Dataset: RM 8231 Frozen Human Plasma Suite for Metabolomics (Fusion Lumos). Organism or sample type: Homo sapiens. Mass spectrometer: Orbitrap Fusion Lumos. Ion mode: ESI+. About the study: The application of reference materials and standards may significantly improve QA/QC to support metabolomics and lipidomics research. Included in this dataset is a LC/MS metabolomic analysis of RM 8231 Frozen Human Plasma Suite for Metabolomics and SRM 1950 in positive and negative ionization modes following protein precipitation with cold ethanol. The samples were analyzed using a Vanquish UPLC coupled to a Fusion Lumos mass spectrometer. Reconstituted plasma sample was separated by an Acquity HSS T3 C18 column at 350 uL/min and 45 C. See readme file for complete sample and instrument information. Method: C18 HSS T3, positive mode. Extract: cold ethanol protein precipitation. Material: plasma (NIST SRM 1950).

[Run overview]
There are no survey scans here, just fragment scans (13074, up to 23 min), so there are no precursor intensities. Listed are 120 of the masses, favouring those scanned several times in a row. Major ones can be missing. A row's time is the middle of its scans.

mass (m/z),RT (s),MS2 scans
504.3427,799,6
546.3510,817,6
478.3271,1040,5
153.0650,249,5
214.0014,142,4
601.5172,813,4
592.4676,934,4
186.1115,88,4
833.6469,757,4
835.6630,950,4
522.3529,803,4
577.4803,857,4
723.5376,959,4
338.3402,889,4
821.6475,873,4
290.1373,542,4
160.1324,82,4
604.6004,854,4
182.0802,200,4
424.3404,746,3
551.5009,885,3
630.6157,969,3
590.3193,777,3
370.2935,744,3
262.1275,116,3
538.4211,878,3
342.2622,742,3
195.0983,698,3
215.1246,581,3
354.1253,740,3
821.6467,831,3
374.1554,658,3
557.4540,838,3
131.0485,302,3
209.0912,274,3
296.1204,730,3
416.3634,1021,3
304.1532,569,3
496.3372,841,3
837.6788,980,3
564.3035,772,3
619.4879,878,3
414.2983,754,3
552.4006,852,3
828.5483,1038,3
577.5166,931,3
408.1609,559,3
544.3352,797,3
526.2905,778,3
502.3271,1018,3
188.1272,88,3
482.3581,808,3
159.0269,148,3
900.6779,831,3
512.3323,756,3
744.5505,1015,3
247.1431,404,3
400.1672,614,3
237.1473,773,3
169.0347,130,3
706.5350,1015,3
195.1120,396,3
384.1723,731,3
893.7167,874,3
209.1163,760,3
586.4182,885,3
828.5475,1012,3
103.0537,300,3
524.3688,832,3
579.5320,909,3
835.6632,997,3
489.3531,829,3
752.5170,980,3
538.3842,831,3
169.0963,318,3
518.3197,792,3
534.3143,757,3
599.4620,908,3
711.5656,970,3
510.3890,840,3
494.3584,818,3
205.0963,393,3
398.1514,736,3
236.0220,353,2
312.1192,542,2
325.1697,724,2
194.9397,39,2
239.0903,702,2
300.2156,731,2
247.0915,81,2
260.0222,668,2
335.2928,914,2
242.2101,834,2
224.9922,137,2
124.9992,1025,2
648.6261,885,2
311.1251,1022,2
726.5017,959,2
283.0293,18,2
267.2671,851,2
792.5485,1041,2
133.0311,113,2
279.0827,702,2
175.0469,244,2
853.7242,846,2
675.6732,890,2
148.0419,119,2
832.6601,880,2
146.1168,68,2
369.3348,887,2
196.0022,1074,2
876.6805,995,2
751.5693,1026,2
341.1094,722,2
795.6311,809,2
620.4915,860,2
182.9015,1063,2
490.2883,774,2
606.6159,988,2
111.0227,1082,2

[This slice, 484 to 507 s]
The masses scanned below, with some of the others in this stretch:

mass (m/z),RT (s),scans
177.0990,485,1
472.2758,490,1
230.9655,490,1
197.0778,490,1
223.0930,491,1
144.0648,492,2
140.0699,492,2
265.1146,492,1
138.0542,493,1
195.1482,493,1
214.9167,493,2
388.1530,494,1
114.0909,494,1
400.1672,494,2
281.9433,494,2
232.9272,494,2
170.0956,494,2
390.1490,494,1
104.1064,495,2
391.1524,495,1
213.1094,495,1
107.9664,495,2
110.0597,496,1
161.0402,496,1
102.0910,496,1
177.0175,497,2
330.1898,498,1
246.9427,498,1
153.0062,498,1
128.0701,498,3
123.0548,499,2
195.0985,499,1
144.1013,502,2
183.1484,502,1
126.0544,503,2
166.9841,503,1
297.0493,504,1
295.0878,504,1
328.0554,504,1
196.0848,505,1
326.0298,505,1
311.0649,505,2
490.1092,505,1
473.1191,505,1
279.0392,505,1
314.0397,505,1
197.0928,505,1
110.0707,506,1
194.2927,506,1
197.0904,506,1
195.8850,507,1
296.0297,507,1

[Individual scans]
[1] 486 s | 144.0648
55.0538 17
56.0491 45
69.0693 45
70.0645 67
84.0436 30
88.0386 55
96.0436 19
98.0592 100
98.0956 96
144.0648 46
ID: Ion formula C6H10NO3+; adduct and structure open. Estimated probability 0.98.
Peak formulas, by exact mass: 144.0648: precursor; 98.0592: C5H8NO+ (CH2O2 lost); 96.0436: C5H6NO+ (CH4O2 lost); 88.0386: C3H6NO2+ (C3H4O lost); 84.0436: C4H6NO+ (C2H4O2 lost); 70.0645: C4H8N+ (C2H2O3 lost); 69.0693: C5H9+ (CHNO3 lost); 56.0491: C3H6N+ (C3H4O3 lost); 55.0538: C4H7+ (C2H3NO3 lost)

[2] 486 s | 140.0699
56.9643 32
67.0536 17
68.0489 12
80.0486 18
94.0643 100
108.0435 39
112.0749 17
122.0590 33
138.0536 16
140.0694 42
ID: Ion formula C7H10NO2+; adduct and structure open. Estimated probability 1.00.
Ranked candidates: deferiprone, Cc1c(O)c(=O)ccn1C as [M+H]+, p=0.07; 5-(hydroxymethyl)-1-methylpyrrole-2-carbaldehyde, Cn1c(C=O)ccc1CO as [M+H]+, p=0.06; 1,4-dimethylpyridin-1-ium-2,3-diol, Cc1cc[n+](C)c(O)c1O as [M+H]+, p=0.03; other, p=0.84
Peak formulas, by exact mass: 140.0694: precursor; 122.0590: C7H8NO+ (H2O lost); 112.0749: C6H10NO+ (CO lost); 108.0435: C6H6NO+ (CH4O lost); 94.0643: C6H8N+ (CH2O2 lost); 80.0486: C5H6N+ (C2H4O2 lost); 68.0489: C4H6N+ (C3H4O2 lost); 67.0536: C5H7+ (C2H3NO2 lost)

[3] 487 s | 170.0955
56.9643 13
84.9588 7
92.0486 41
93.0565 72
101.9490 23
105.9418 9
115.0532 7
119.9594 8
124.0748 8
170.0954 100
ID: Ion formula C12H12N+; adduct and structure open. Estimated probability 1.00. Likely class: Benzene and substituted derivatives.
Peak formulas, by exact mass: 170.0954: precursor; 115.0532: C9H7+ (C3H5N lost); 93.0565: C6H7N+•; 92.0486: C6H6N+ (C6H6 lost)

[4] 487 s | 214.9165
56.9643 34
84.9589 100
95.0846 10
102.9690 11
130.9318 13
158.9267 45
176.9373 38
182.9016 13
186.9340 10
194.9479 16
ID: Likely inorganic or metal-containing ion. Estimated probability 0.80.

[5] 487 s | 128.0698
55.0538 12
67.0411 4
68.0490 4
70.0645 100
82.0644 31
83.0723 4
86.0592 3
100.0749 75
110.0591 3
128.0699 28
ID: Ion formula C6H10NO2+; adduct and structure open. Estimated probability 0.99.
Peak formulas, by exact mass: 128.0699: precursor; 100.0749: C5H10NO+ (CO lost); 82.0644: C5H8N+ (CH2O2 lost); 70.0645: C4H8N+ (C2H2O2 lost); 55.0538: C4H7+ (C2H3NO2 lost)

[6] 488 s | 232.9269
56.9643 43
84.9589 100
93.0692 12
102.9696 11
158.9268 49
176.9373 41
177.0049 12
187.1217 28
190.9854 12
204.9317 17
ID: Mass differences fit CO to 204.9317, C2H2O3 to 158.9268. No formula scored well. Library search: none.

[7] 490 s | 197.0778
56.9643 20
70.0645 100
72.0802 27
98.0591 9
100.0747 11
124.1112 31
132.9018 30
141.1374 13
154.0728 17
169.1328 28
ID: Mass differences fit HNCO to 154.0728. No formula scored well. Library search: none.

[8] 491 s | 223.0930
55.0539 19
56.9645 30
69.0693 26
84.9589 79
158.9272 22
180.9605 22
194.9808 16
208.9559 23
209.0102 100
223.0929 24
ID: Best ion formula, uncertain: C10H16NaO4+. A better scan would help confirm this. Some main peaks are unassigned, so the spectrum may be mixed.

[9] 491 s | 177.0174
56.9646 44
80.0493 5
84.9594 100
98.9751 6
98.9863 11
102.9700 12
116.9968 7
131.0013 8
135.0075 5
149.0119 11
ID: Reads as calcium adduct ion (CaC4H8N3ONa+). Estimated probability 0.84.

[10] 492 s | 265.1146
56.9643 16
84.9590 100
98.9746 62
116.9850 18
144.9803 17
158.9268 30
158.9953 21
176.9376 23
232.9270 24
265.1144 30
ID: Ion formula C11H18N2NaO4+; adduct and structure open. Another ion of the same compound would help confirm this. Some main peaks are unassigned, so the spectrum may be mixed.

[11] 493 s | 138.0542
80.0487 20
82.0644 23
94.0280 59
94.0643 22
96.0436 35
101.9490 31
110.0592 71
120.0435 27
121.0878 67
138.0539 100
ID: Ion formula C7H8NO2+; adduct and structure open. Estimated probability 1.00.
Peak formulas, by exact mass: 138.0539: precursor; 120.0435: C7H6NO+ (H2O lost); 110.0592: C6H8NO+ (CO lost); 96.0436: C5H6NO+ (C2H2O lost); 94.0643: C6H8N+ (CO2 lost); 94.0280: C5H4NO+ (C2H4O lost); 82.0644: C5H8N+ (C2O2 lost); 80.0487: C5H6N+ (C2H2O2 lost)

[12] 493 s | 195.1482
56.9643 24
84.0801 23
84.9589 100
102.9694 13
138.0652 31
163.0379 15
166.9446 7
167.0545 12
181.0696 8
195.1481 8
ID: Low-mass fragments fit 84.0801 C5H10N+. Often a marker: 84.0801 (lysine or pipecolate immonium); isomers are possible. No formula scored well. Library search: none.

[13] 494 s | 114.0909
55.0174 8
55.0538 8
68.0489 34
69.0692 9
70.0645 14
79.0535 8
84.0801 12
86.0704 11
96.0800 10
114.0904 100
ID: Ion formula C6H12NO+; adduct and structure open. Estimated probability 1.00.
Peak formulas, by exact mass: 114.0904: precursor; 96.0800: C6H10N+ (H2O lost); 84.0801: C5H10N+ (CH2O lost); 79.0535: C6H7+ (H2O + NH3 lost); 70.0645: C4H8N+ (C2H4O lost); 69.0692: C5H9+ (CH3NO lost); 68.0489: C4H6N+ (C2H6O lost); 55.0538: C4H7+ (C2H5NO lost); 55.0174: C3H3O+ (C3H9N lost)

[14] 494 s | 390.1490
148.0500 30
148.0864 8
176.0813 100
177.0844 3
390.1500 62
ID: Ion C19H23ClN5O2+, likely [M+H]+ of C19H22ClN5O2; structure open. The selected precursor is its M+2 isotope peak. Estimated probability 0.76.

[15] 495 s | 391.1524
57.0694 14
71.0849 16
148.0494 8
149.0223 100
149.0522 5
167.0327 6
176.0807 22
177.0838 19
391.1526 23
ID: Low-mass fragments fit 71.0849 C5H11+, 57.0694 C4H9+. No formula scored well. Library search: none.

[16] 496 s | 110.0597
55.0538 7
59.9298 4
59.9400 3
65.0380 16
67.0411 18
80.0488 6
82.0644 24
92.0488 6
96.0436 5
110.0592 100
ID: Ion formula C6H8NO+; adduct and structure open. Estimated probability 1.00.
Peak formulas, by exact mass: 110.0592: precursor; 96.0436: C5H6NO+ (CH2 lost); 92.0488: C6H6N+ (H2O lost); 82.0644: C5H8N+ (CO lost); 80.0488: C5H6N+ (CH2O lost); 65.0380: C5H5+ (CH3NO lost); 55.0538: C4H7+ (C2HNO lost)

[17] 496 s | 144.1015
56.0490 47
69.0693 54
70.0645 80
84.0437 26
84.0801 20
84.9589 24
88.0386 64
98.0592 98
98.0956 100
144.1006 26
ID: Ion formula C7H14NO2+; adduct and structure open. Estimated probability 0.99.
Peak formulas, by exact mass: 144.1006: precursor; 98.0956: C6H12N+ (CH2O2 lost); 98.0592: C5H8NO+ (C2H6O lost); 88.0386: C3H6NO2+ (C4H8 lost); 84.0801: C5H10N+ (C2H4O2 lost); 84.0437: C4H6NO+ (C3H8O lost); 70.0645: C4H8N+ (C3H6O2 lost); 69.0693: C5H9+ (C2H5NO2 lost); 56.0490: C3H6N+ (C4H8O2 lost)

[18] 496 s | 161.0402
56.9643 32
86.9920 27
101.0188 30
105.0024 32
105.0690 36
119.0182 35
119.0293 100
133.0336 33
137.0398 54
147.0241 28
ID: Mass differences fit C2H2O to 119.0293, C2H4O2 to 101.0188. No formula scored well. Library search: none.

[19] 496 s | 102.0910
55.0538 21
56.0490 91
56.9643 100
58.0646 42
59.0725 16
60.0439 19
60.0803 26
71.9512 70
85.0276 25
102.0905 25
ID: Ion formula C5H12NO+; adduct and structure open. Estimated probability 1.00.
Peak formulas, by exact mass: 102.0905: precursor; 60.0803: C3H10N+ (C2H2O lost); 60.0439: C2H6NO+ (C3H6 lost); 58.0646: C3H8N+ (C2H4O lost); 56.0490: C3H6N+ (C2H6O lost); 55.0538: C4H7+ (CH5NO lost)

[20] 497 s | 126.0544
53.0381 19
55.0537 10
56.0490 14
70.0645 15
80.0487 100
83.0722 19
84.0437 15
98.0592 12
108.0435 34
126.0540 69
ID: Ion formula C6H8NO2+; adduct and structure open. Estimated probability 1.00.
Peak formulas, by exact mass: 126.0540: precursor; 108.0435: C6H6NO+ (H2O lost); 98.0592: C5H8NO+ (CO lost); 84.0437: C4H6NO+ (C2H2O lost); 80.0487: C5H6N+ (CH2O2 lost); 70.0645: C4H8N+ (C2O2 lost); 56.0490: C3H6N+ (C3H2O2 lost); 55.0537: C4H7+ (C2HNO2 lost); 53.0381: C4H5+ (C2H3NO2 lost)

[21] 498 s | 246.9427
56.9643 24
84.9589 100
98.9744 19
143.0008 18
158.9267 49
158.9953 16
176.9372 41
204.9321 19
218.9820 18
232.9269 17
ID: Likely inorganic or metal-containing ion. Estimated probability 0.80.

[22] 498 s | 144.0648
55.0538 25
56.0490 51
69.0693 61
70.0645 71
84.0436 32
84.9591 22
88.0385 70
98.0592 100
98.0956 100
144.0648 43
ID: Ion formula C6H10NO3+; adduct and structure open. Estimated probability 0.98.
Peak formulas, by exact mass: 144.0648: precursor; 98.0592: C5H8NO+ (CH2O2 lost); 88.0385: C3H6NO2+ (C3H4O lost); 84.0436: C4H6NO+ (C2H4O2 lost); 70.0645: C4H8N+ (C2H2O3 lost); 69.0693: C5H9+ (CHNO3 lost); 56.0490: C3H6N+ (C3H4O3 lost); 55.0538: C4H7+ (C2H3NO3 lost)

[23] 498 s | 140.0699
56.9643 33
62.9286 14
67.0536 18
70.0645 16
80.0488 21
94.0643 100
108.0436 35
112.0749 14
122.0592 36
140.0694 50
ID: Ion formula C7H10NO2+; adduct and structure open. Estimated probability 1.00.
Ranked candidates: deferiprone, Cc1c(O)c(=O)ccn1C as [M+H]+, p=0.07; 5-(hydroxymethyl)-1-methylpyrrole-2-carbaldehyde, Cn1c(C=O)ccc1CO as [M+H]+, p=0.06; 1,4-dimethylpyridin-1-ium-2,3-diol, Cc1cc[n+](C)c(O)c1O as [M+H]+, p=0.03; other, p=0.84
Peak formulas, by exact mass: 140.0694: precursor; 122.0592: C7H8NO+ (H2O lost); 112.0749: C6H10NO+ (CO lost); 108.0436: C6H6NO+ (CH4O lost); 94.0643: C6H8N+ (CH2O2 lost); 80.0488: C5H6N+ (C2H4O2 lost); 70.0645: C4H8N+ (C3H2O2 lost); 67.0536: C5H7+ (C2H3NO2 lost)

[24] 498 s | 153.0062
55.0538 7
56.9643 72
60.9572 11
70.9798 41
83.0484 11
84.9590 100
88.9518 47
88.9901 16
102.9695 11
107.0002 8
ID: Mass differences fit CH2O2 + H2O to 88.9901. No formula scored well. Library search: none.

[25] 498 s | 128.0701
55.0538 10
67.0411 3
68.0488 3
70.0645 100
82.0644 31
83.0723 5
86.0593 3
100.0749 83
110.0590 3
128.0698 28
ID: Ion formula C6H10NO2+; adduct and structure open. Estimated probability 0.99.
Peak formulas, by exact mass: 128.0698: precursor; 100.0749: C5H10NO+ (CO lost); 82.0644: C5H8N+ (CH2O2 lost); 70.0645: C4H8N+ (C2H2O2 lost); 55.0538: C4H7+ (C2H3NO2 lost)

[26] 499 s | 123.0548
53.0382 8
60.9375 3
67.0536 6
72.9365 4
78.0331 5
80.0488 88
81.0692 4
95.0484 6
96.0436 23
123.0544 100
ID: C6H6N2O, [M+H]+: Nicotinamide or an isomer (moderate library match). C(N)(=O)c1cccnc1.
Peak formulas, by exact mass: 123.0544: precursor; 96.0436: C5H6NO+ (HCN lost); 80.0488: C5H6N+ (HNCO lost); 78.0331: C5H4N+ (CH3NO lost); 53.0382: C4H5+ (C2H2N2O lost)

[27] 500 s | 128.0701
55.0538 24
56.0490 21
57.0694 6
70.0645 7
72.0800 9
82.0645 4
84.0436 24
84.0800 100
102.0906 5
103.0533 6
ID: Ion formula C6H10NO2+; adduct and structure open. Estimated probability 0.99.
Peak formulas, by exact mass: 84.0800: C5H10N+ (CO2 lost); 84.0436: C4H6NO+ (C2H4O lost); 82.0645: C5H8N+ (CH2O2 lost); 72.0800: C4H10N+ (C2O2 lost); 70.0645: C4H8N+ (C2H2O2 lost); 57.0694: C4H9+ (C2HNO2 lost); 56.0490: C3H6N+ (C3H4O2 lost); 55.0538: C4H7+ (C2H3NO2 lost)

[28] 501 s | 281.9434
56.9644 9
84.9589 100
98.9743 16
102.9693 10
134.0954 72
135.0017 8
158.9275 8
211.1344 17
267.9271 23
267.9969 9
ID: No formula scored well. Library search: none.

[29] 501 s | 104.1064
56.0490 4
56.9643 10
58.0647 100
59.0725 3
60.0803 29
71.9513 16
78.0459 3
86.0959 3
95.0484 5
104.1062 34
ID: Tentatively Choline, C[N+](C)(C)CCO or a related isomer (C5H14NO, [M]+). Estimated probability 0.60. Likely class: Organonitrogen compounds.
Ranked candidates for C5H14NO [M]+: Choline, C[N+](C)(C)CCO, p=0.45; other, p=0.55
Peak formulas, by exact mass: 104.1062: precursor; 60.0803: C3H10N+ (C2H4O lost); 58.0647: C3H8N+ (C2H6O lost)

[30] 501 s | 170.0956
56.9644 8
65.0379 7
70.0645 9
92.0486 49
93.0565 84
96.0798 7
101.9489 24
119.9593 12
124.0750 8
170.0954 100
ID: Ion formula C12H12N+; adduct and structure open. Estimated probability 1.00. Likely class: Benzene and substituted derivatives.
Peak formulas, by exact mass: 170.0954: precursor; 93.0565: C6H7N+•; 92.0486: C6H6N+ (C6H6 lost); 70.0645: C4H8N+; 65.0379: C5H5+

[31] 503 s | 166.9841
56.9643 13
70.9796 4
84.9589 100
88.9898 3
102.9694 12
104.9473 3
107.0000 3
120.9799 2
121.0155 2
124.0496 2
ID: Likely inorganic or metal-containing ion. Estimated probability 0.80.

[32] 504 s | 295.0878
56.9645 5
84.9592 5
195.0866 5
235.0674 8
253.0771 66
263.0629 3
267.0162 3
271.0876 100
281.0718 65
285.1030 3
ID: Mass differences fit C2H2O to 253.0771. Tentative formulas, best first: C17H15N2OS+ 0.15. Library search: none.

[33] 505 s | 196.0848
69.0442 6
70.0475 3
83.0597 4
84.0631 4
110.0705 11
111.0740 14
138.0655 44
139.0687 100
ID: Low-mass fragments fit 69.0442 C3H5N2+. No formula scored well. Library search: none.

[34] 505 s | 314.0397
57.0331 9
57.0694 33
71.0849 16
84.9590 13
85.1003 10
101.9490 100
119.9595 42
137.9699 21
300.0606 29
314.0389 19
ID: Low-mass fragments fit 85.1003 C6H13+, 71.0849 C5H11+, 57.0694 C4H9+, 57.0331 C3H5O+. No formula scored well. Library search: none.

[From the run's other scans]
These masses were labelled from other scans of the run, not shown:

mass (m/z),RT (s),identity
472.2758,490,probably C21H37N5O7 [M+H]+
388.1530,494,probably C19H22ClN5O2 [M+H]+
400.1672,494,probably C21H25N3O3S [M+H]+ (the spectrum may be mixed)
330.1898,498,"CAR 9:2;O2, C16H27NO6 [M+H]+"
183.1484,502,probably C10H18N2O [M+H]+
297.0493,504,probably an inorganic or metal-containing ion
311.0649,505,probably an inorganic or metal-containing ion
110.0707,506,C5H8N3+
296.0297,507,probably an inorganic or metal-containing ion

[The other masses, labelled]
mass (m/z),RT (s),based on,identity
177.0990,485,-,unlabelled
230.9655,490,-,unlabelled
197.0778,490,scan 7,unlabelled
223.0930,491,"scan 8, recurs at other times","tentatively C10H16NaO4+ (the spectrum may be mixed) (perhaps background, or a peak's tail)"
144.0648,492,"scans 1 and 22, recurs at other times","C6H10NO3+ (perhaps background, or a peak's tail)"
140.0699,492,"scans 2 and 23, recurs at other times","C7H10NO2+ (perhaps background, or a peak's tail)"
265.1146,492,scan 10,probably C11H18N2NaO4+ (the spectrum may be mixed)
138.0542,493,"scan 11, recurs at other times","C7H8NO2+ (perhaps background, or a peak's tail)"
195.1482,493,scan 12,unlabelled
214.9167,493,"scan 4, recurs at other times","probably an inorganic or metal-containing ion (perhaps background, or a peak's tail)"
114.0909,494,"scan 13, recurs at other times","C6H12NO+ (perhaps background, or a peak's tail)"
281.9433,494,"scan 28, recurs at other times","unlabelled (perhaps background, or a peak's tail)"
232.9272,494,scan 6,unlabelled
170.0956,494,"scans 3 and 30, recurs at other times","C12H12N+ (perhaps background, or a peak's tail)"
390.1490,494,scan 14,perhaps an isotope peak of C19H23ClN5O2+
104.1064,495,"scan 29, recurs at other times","tentatively Choline or an isomer, C5H14NO [M]+ (perhaps background, or a peak's tail)"
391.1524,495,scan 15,unlabelled
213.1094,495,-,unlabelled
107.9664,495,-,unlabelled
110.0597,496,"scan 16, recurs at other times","C6H8NO+ (perhaps background, or a peak's tail)"
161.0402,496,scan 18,unlabelled
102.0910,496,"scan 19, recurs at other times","C5H12NO+ (perhaps background, or a peak's tail)"
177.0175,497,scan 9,probably a calcium adduct ion
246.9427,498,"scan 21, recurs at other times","probably an inorganic or metal-containing ion (perhaps background, or a peak's tail)"
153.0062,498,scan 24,unlabelled
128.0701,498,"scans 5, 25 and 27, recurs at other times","C6H10NO2+ (perhaps background, or a peak's tail)"
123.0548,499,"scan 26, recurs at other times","tentatively Nicotinamide or an isomer, C6H6N2O [M+H]+ (perhaps background, or a peak's tail)"
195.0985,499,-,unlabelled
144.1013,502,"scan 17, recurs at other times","C7H14NO2+ (perhaps background, or a peak's tail)"
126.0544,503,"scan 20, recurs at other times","C6H8NO2+ (perhaps background, or a peak's tail)"
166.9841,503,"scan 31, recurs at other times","probably an inorganic or metal-containing ion (perhaps background, or a peak's tail)"
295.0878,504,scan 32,unlabelled
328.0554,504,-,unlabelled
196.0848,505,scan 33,unlabelled
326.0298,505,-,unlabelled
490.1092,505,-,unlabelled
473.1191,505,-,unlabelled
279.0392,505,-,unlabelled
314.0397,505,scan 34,unlabelled
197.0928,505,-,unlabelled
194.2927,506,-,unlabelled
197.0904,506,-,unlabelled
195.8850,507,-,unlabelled